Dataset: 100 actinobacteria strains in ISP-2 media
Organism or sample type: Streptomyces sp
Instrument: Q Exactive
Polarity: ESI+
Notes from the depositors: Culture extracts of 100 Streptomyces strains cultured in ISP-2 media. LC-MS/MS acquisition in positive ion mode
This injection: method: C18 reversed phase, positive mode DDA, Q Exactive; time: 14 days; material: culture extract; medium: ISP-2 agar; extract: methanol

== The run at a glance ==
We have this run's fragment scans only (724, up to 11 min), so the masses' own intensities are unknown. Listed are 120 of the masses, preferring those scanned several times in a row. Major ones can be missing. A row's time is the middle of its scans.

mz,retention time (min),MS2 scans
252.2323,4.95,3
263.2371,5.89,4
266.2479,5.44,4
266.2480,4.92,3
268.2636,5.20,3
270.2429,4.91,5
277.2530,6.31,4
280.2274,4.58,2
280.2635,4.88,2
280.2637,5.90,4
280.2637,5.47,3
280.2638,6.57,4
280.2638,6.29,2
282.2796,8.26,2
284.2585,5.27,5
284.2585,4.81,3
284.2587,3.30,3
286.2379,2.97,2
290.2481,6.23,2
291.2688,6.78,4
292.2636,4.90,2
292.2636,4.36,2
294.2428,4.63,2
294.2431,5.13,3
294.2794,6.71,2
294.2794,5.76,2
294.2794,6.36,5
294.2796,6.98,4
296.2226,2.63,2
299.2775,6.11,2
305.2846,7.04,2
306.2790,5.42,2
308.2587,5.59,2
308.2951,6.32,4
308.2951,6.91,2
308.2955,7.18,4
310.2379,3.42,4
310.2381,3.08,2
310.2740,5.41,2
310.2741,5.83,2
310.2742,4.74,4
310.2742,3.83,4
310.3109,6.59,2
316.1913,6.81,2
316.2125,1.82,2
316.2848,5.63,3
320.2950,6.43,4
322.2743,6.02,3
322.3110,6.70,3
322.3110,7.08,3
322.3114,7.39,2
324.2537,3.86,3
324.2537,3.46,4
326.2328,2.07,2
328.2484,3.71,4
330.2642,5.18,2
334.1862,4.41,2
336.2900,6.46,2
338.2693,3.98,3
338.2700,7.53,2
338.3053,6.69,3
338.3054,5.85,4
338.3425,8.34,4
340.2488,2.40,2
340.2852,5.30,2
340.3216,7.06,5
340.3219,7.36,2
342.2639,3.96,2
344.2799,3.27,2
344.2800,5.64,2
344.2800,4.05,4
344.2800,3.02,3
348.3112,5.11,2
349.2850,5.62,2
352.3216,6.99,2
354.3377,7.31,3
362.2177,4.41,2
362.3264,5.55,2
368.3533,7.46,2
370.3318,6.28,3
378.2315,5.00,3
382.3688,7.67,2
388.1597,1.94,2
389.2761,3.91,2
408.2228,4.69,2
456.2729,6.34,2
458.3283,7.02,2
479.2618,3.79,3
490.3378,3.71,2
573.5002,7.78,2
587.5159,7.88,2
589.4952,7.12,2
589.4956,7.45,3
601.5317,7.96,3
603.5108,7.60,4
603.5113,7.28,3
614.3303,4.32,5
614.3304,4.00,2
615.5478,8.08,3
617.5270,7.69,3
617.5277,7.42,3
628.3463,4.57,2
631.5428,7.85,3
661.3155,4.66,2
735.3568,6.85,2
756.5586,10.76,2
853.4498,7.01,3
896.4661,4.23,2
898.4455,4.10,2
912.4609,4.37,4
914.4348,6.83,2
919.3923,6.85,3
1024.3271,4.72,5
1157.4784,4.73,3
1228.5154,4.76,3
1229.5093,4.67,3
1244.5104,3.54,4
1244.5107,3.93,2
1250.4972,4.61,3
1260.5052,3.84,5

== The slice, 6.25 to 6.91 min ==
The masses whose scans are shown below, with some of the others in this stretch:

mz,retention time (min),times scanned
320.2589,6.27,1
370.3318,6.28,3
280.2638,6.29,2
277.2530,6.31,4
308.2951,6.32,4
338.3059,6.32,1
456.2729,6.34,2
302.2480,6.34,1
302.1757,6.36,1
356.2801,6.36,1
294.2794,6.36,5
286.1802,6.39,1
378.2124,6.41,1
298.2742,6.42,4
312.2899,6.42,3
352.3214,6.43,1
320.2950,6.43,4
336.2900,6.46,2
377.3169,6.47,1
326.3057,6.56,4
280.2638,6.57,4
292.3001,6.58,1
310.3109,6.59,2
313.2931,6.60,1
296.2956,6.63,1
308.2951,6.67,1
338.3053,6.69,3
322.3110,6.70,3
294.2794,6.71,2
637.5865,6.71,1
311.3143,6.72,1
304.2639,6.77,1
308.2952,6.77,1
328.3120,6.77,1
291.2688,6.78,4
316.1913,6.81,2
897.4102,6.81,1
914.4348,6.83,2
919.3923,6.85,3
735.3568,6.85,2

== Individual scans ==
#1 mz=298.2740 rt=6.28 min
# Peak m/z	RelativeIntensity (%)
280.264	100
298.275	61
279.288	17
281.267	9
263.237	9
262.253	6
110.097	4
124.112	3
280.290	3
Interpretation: A weak lead: SPB 18:2;O2, C18H35NO2, [M+H]+. (p = 0.61).
Annotated peaks:
- 262.253 C18H32N+ (2 H2O lost)
- 263.237 C18H31O+ (H2O + NH3 lost)
- 280.264 C18H34NO+ (H2O lost)
- 298.275 C18H36NO2+ (precursor)

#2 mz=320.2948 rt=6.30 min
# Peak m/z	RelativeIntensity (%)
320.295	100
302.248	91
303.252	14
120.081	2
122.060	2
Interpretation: Ion formula C21H38NO+; adduct and structure open. This ion alone may not settle the call. Much of the strong signal is not assigned to this ion.

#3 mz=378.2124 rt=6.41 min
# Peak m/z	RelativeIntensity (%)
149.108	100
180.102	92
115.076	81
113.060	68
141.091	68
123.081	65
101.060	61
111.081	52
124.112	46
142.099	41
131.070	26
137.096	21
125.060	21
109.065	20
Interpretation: Ion formula probably C17H32NO8+. (p = 0.58).
Annotated peaks:
- 101.060 C5H9O2+
- 109.065 C7H9O+
- 111.081 C7H11O+
- 113.060 C6H9O2+
- 115.076 C6H11O2+
- 123.081 C8H11O+
- 125.060 C7H9O2+
- 131.070 C6H11O3+
- 137.096 C9H13O+
- 141.091 C8H13O2+
- 180.102 C10H14NO2+

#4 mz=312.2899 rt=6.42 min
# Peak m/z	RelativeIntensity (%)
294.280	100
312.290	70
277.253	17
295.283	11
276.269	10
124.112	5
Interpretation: Ion formula C19H38NO2+; adduct and structure open. (p = 1.00).
Annotated peaks:
- 124.112 C8H14N+ (C11H24O2 lost)
- 276.269 C19H34N+ (2 H2O lost)
- 277.253 C19H33O+ (H2O + NH3 lost)
- 294.280 C19H36NO+ (H2O lost)
- 312.290 C19H38NO2+ (precursor)

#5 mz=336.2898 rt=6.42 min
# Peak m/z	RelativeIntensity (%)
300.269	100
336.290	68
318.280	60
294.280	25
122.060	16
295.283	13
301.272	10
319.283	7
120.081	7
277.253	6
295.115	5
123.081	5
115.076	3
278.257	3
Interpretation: Likely formula C21H37NO2 ([M+H]+, ion C21H38NO2+). (p = 0.96).
Annotated peaks:
- 120.081 C8H10N+
- 122.060 C7H8NO+
- 123.081 C8H11O+
- 277.253 C19H33O+ (C2H5NO lost)
- 294.280 C19H36NO+ (C2H2O lost)
- 300.269 C21H34N+ (2 H2O lost)
- 318.280 C21H36NO+ (H2O lost)
- 336.290 C21H38NO2+ (precursor)

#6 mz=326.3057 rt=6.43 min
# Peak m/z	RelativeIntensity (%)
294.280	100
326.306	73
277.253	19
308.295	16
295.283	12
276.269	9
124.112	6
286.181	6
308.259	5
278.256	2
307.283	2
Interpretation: Likely formula C20H39NO2 ([M+H]+, ion C20H40NO2+). (p = 0.95).
Annotated peaks:
- 124.112 C8H14N+
- 276.269 C19H34N+
- 277.253 C19H33O+
- 294.280 C19H36NO+ (CH4O lost)
- 308.295 C20H38NO+ (H2O lost)
- 326.306 C20H40NO2+ (precursor)

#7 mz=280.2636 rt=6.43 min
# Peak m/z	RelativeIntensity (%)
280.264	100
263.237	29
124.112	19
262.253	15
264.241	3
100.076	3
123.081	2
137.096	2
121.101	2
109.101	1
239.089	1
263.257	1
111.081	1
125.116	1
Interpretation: Ion formula C18H34NO+; adduct and structure open. (p = 1.00).
Annotated peaks:
- 100.076 C5H10NO+ (C13H24 lost)
- 109.101 C8H13+ (C10H21NO lost)
- 111.081 C7H11O+ (C11H23N lost)
- 121.101 C9H13+ (C9H21NO lost)
- 123.081 C8H11O+ (C10H23N lost)
- 124.112 C8H14N+ (C10H20O lost)
- 137.096 C9H13O+ (C9H21N lost)
- 262.253 C18H32N+ (H2O lost)
- 263.237 C18H31O+ (NH3 lost)
- 280.264 C18H34NO+ (precursor)

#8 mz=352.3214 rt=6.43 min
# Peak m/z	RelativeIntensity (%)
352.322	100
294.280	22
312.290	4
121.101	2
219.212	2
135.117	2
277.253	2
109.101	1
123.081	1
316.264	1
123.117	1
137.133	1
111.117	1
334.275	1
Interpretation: Ion formula C22H42NO2+; adduct and structure open. (p = 0.98).
Annotated peaks:
- 109.101 C8H13+
- 111.117 C8H15+
- 121.101 C9H13+
- 123.081 C8H11O+
- 123.117 C9H15+
- 135.117 C10H15+
- 137.133 C10H17+
- 219.212 C16H27+ (C6H15NO2 lost)
- 277.253 C19H33O+ (C3H9NO lost)
- 294.280 C19H36NO+ (C3H6O lost)
- 312.290 C19H38NO2+ (C3H4 lost)
- 352.322 C22H42NO2+ (precursor)

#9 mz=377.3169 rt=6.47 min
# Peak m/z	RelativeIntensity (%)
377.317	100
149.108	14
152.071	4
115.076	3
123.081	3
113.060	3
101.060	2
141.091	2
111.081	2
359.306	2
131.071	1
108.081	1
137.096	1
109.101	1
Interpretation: Ion formula probably C23H41N2O2+. (p = 0.56).
Annotated peaks:
- 101.060 C5H9O2+
- 108.081 C7H10N+
- 109.101 C8H13+
- 111.081 C7H11O+
- 113.060 C6H9O2+
- 115.076 C6H11O2+
- 123.081 C8H11O+
- 137.096 C9H13O+
- 141.091 C8H13O2+
- 149.108 C9H13N2+
- 152.071 C8H10NO2+
- 359.306 C23H39N2O+ (H2O lost)
- 377.317 C23H41N2O2+ (precursor)

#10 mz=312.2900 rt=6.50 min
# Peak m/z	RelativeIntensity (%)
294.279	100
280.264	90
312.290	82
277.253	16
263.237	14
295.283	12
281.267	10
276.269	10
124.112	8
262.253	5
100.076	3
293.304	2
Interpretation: Ion formula C19H38NO2+; adduct and structure open. (p = 1.00).
Annotated peaks:
- 124.112 C8H14N+ (C11H24O2 lost)
- 262.253 C18H32N+
- 263.237 C18H31O+
- 276.269 C19H34N+ (2 H2O lost)
- 277.253 C19H33O+ (H2O + NH3 lost)
- 280.264 C18H34NO+ (CH4O lost)
- 294.279 C19H36NO+ (H2O lost)
- 312.290 C19H38NO2+ (precursor)

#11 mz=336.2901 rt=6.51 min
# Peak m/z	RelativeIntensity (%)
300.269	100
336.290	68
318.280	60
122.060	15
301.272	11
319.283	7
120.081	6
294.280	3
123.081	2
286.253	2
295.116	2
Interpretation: Likely formula C21H37NO2 ([M+H]+, ion C21H38NO2+). (p = 0.96).
Annotated peaks:
- 120.081 C8H10N+
- 122.060 C7H8NO+
- 300.269 C21H34N+ (2 H2O lost)
- 318.280 C21H36NO+ (H2O lost)
- 336.290 C21H38NO2+ (precursor)

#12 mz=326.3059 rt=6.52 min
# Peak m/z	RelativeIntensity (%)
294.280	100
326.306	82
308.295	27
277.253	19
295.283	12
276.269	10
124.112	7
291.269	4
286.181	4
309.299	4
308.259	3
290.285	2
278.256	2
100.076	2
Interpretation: Likely formula C20H39NO2 ([M+H]+, ion C20H40NO2+). (p = 0.95).
Annotated peaks:
- 124.112 C8H14N+
- 276.269 C19H34N+
- 277.253 C19H33O+
- 291.269 C20H35O+ (H2O + NH3 lost)
- 294.280 C19H36NO+ (CH4O lost)
- 308.295 C20H38NO+ (H2O lost)
- 326.306 C20H40NO2+ (precursor)

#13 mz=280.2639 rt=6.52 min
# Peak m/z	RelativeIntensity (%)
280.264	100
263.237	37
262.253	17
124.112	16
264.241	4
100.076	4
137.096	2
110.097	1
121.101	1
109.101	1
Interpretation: Ion formula C18H34NO+; adduct and structure open. (p = 1.00).
Annotated peaks:
- 100.076 C5H10NO+ (C13H24 lost)
- 124.112 C8H14N+ (C10H20O lost)
- 137.096 C9H13O+ (C9H21N lost)
- 262.253 C18H32N+ (H2O lost)
- 263.237 C18H31O+ (NH3 lost)
- 280.264 C18H34NO+ (precursor)

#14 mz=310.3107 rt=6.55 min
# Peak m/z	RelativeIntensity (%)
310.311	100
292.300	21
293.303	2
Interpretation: Ion formula C20H40NO+; adduct and structure open. (p = 0.99).
Annotated peaks:
- 292.300 C20H38N+ (H2O lost)
- 310.311 C20H40NO+ (precursor)

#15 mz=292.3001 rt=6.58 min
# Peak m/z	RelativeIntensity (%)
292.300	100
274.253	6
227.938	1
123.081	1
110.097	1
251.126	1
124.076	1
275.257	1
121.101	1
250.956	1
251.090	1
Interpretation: Ion formula C20H38N+; adduct and structure open. This ion alone may not settle the call.

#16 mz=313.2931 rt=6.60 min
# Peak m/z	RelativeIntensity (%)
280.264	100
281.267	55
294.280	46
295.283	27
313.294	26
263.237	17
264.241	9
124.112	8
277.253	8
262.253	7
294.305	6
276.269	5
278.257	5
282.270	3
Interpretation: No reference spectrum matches. Formula: undetermined. Precursor loses H2O to 295.283, CH4O to 281.267.

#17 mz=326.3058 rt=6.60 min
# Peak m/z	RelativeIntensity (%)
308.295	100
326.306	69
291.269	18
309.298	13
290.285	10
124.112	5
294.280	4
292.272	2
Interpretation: Likely formula C20H39NO2 ([M+H]+, ion C20H40NO2+). (p = 0.93).
Annotated peaks:
- 124.112 C8H14N+
- 290.285 C20H36N+ (2 H2O lost)
- 291.269 C20H35O+ (H2O + NH3 lost)
- 294.280 C19H36NO+ (CH4O lost)
- 308.295 C20H38NO+ (H2O lost)
- 326.306 C20H40NO2+ (precursor)
Possible structures for C20H39NO2 [M+H]+ (probability):
- 2-amino-1-hydroxyicos-11-en-3-one, CCCCCCCCC=CCCCCCCCC(=O)C(N)CO: 0.07
- CCCCCCCCCCCC1CC(O)CC2(CCCCN2)O1 (in silico): 0.03
- not listed: 0.90

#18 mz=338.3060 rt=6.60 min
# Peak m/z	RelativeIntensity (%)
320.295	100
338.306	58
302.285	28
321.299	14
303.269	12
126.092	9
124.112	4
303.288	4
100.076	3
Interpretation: Likely formula C21H39NO2 ([M+H]+, ion C21H40NO2+). (p = 0.86).
Annotated peaks:
- 124.112 C8H14N+
- 126.092 C7H12NO+
- 302.285 C21H36N+ (2 H2O lost)
- 303.269 C21H35O+ (H2O + NH3 lost)
- 320.295 C21H38NO+ (H2O lost)
- 338.306 C21H40NO2+ (precursor)

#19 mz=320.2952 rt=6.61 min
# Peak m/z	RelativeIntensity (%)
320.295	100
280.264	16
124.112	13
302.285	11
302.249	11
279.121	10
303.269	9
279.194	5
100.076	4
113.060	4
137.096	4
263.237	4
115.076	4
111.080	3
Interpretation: Ion formula probably C21H38NO+. (p = 0.80).
Annotated peaks:
- 100.076 C5H10NO+
- 111.080 C7H11O+
- 124.112 C8H14N+ (C13H24O lost)
- 137.096 C9H13O+ (C12H25N lost)
- 263.237 C18H31O+ (C3H7N lost)
- 280.264 C18H34NO+ (C3H4 lost)
- 302.285 C21H36N+ (H2O lost)
- 303.269 C21H35O+ (NH3 lost)
- 320.295 C21H38NO+ (precursor)

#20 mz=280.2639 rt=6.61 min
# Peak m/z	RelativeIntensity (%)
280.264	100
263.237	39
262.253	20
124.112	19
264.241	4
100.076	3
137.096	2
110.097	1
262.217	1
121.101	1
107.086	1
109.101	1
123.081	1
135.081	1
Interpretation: Ion formula C18H34NO+; adduct and structure open. (p = 1.00).
Annotated peaks:
- 100.076 C5H10NO+ (C13H24 lost)
- 124.112 C8H14N+ (C10H20O lost)
- 137.096 C9H13O+ (C9H21N lost)
- 262.253 C18H32N+ (H2O lost)
- 263.237 C18H31O+ (NH3 lost)
- 280.264 C18H34NO+ (precursor)

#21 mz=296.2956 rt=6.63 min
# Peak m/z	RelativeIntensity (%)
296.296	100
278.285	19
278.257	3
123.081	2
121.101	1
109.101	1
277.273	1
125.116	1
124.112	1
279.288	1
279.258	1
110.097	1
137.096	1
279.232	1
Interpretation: Ion formula probably C19H38NO+. (p = 0.80).
Annotated peaks:
- 109.101 C8H13+ (C11H25NO lost)
- 110.097 C7H12N+ (C12H26O lost)
- 121.101 C9H13+
- 123.081 C8H11O+
- 124.112 C8H14N+ (C11H24O lost)
- 137.096 C9H13O+
- 278.285 C19H36N+ (H2O lost)
- 296.296 C19H38NO+ (precursor)

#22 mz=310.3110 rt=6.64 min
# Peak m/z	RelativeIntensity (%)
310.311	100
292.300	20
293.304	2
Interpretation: Ion formula C20H40NO+; adduct and structure open. (p = 0.99).
Annotated peaks:
- 292.300 C20H38N+ (H2O lost)
- 310.311 C20H40NO+ (precursor)

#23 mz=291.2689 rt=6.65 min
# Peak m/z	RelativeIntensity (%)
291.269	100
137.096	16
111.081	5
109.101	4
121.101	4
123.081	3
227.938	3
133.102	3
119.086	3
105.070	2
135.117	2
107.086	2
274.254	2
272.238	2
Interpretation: Ion formula C20H35O+; adduct and structure open. (p = 1.00).
Annotated peaks:
- 105.070 C8H9+ (C12H26O lost)
- 107.086 C8H11+ (C12H24O lost)
- 109.101 C8H13+ (C12H22O lost)
- 111.081 C7H11O+ (C13H24 lost)
- 119.086 C9H11+ (C11H24O lost)
- 121.101 C9H13+ (C11H22O lost)
- 123.081 C8H11O+ (C12H24 lost)
- 133.102 C10H13+ (C10H22O lost)
- 135.117 C10H15+ (C10H20O lost)
- 137.096 C9H13O+ (C11H22 lost)
- 291.269 C20H35O+ (precursor)

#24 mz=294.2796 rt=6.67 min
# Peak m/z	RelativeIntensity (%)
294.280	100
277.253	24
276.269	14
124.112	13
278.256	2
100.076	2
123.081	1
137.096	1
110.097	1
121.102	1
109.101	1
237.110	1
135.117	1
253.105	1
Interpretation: Ion formula C19H36NO+; adduct and structure open. (p = 0.99).
Annotated peaks:
- 100.076 C5H10NO+ (C14H26 lost)
- 109.101 C8H13+ (C11H23NO lost)
- 110.097 C7H12N+ (C12H24O lost)
- 121.102 C9H13+ (C10H23NO lost)
- 123.081 C8H11O+ (C11H25N lost)
- 124.112 C8H14N+ (C11H22O lost)
- 137.096 C9H13O+ (C10H23N lost)
- 276.269 C19H34N+ (H2O lost)
- 277.253 C19H33O+ (NH3 lost)
- 294.280 C19H36NO+ (precursor)

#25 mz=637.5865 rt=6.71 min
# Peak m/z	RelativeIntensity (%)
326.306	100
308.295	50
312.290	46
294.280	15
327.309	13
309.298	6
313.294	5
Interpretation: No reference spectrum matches. Formula candidates: C39H77N2O4+, score 0.53. If C39H77N2O4+: fragment formulas: 326.306 C20H40NO2+, 312.290 C19H38NO2+, 308.295 C20H38NO+, 294.280 C19H36NO+.

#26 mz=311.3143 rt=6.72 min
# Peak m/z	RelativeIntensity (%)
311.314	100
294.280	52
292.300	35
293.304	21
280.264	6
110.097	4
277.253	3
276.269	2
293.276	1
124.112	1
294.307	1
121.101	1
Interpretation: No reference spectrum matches. Formula: undetermined. Precursor loses H2O to 293.304. Small ions: 110.097 C7H12N+.

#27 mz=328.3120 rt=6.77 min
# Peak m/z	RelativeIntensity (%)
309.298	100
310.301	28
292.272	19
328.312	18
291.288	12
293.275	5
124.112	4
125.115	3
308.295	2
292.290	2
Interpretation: Ion formula probably C20H40NO2+. What was isolated is the M+2 isotope of that ion.

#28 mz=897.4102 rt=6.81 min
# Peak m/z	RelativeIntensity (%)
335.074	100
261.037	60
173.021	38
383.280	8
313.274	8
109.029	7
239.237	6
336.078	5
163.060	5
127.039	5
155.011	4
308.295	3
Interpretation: Ion formula probably C37H70O22P+. (p = 0.61).
Annotated peaks:
- 109.029 C6H5O2+
- 127.039 C6H7O3+
- 163.060 C6H11O5+
- 173.021 C3H10O6P+
- 239.237 C16H31O+
- 261.037 C6H14O9P+
- 313.274 C19H37O3+
- 383.280 C22H39O5+
Possible structures for C37H69O22P [M+H]+ (probability):
- LPIM2(16:0/0:0), CCCCCCCCCCCCCCCC(=O)OCC(O)COP(=O)(O)OC1C(OC2OC(CO)C(O)C(O)C2O)C(O)C(O)C(O)C1OC1OC(CO)C(O)C(O)C1O: 0.37
- not listed: 0.63

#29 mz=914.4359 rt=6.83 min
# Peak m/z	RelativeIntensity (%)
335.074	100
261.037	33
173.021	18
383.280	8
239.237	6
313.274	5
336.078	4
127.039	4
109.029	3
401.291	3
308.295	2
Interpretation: Ion formula probably C37H73NO22P+. (p = 0.58).
Annotated peaks:
- 173.021 C3H10O6P+
- 239.237 C16H31O+
- 261.037 C6H14O9P+
- 313.274 C19H37O3+
- 383.280 C22H39O5+
Possible structures for C37H69O22P [M+NH4]+ (probability):
- LPIM2(16:0/0:0), CCCCCCCCCCCCCCCC(=O)OCC(O)COP(=O)(O)OC1C(OC2OC(CO)C(O)C(O)C2O)C(O)C(O)C(O)C1OC1OC(CO)C(O)C(O)C1O: 0.19
- not listed: 0.81

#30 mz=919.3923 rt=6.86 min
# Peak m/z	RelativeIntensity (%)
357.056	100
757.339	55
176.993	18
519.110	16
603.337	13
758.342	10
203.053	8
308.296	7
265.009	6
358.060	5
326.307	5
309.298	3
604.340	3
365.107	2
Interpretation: Ion formula probably C37H69NaO22P+. (p = 0.69). Class: Glycerophospholipids.
Annotated peaks:
- 176.993 C3H7NaO5P+
- 203.053 C6H12NaO6+
- 265.009 C6H11NaO8P+
- 757.339 C31H59NaO17P+ (C6H10O5 lost)
Possible structures for C37H69O22P [M+Na]+ (probability):
- LPIM2(16:0/0:0), CCCCCCCCCCCCCCCC(=O)OCC(O)COP(=O)(O)OC1C(OC2OC(CO)C(O)C(O)C2O)C(O)C(O)C(O)C1OC1OC(CO)C(O)C(O)C1O: 0.25
- not listed: 0.75

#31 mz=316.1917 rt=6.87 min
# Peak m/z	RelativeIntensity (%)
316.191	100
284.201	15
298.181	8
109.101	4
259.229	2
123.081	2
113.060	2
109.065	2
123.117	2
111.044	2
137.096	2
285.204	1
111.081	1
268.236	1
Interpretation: Ion formula probably C19H26NO3+. (p = 0.66).
Annotated peaks:
- 109.065 C7H9O+
- 109.101 C8H13+
- 111.044 C6H7O2+
- 111.081 C7H11O+
- 113.060 C6H9O2+
- 123.081 C8H11O+ (C11H15NO2 lost)
- 123.117 C9H15+ (C10H11NO3 lost)
- 137.096 C9H13O+ (C10H13NO2 lost)
- 298.181 C19H24NO2+ (H2O lost)
- 316.191 C19H26NO3+ (precursor)

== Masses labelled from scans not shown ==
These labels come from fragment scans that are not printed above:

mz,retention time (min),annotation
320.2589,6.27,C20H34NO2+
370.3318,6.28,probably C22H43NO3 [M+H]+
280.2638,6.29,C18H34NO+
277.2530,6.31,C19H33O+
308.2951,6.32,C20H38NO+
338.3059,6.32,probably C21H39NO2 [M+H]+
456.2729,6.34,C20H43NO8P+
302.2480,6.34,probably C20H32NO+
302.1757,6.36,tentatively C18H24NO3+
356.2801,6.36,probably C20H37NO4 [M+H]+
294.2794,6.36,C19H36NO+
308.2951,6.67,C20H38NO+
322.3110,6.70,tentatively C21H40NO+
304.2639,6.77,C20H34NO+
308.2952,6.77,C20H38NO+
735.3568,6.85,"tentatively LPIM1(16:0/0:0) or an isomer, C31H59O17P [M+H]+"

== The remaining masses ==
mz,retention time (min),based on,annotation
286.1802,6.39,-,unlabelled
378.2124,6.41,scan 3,tentatively C17H32NO8+
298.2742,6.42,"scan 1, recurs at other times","tentatively SPB 18:2;O2, C18H35NO2 [M+H]+ (perhaps background, or a peak's tail)"
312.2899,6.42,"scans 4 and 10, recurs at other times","C19H38NO2+ (perhaps background, or a peak's tail)"
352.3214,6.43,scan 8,C22H42NO2+
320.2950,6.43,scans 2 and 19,probably C21H38NO+ (the spectrum may be mixed)
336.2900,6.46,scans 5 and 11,probably C21H37NO2 [M+H]+
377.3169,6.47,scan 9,tentatively C23H41N2O2+
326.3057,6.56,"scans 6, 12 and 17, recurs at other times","probably C20H39NO2 [M+H]+ (perhaps background, or a peak's tail)"
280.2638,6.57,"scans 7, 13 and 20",C18H34NO+
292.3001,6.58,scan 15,probably C20H38N+
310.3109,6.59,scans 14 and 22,C20H40NO+
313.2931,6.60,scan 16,unlabelled
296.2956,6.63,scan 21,tentatively C19H38NO+
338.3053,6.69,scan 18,probably C21H39NO2 [M+H]+
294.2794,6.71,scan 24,C19H36NO+
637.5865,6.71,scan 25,unlabelled
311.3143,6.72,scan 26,unlabelled
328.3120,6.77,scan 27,perhaps an isotope peak of C20H40NO2+
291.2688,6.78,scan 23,C20H35O+
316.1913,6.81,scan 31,tentatively C19H26NO3+
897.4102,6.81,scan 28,tentatively C37H70O22P+
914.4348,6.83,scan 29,tentatively C37H73NO22P+
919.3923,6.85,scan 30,tentatively C37H69NaO22P+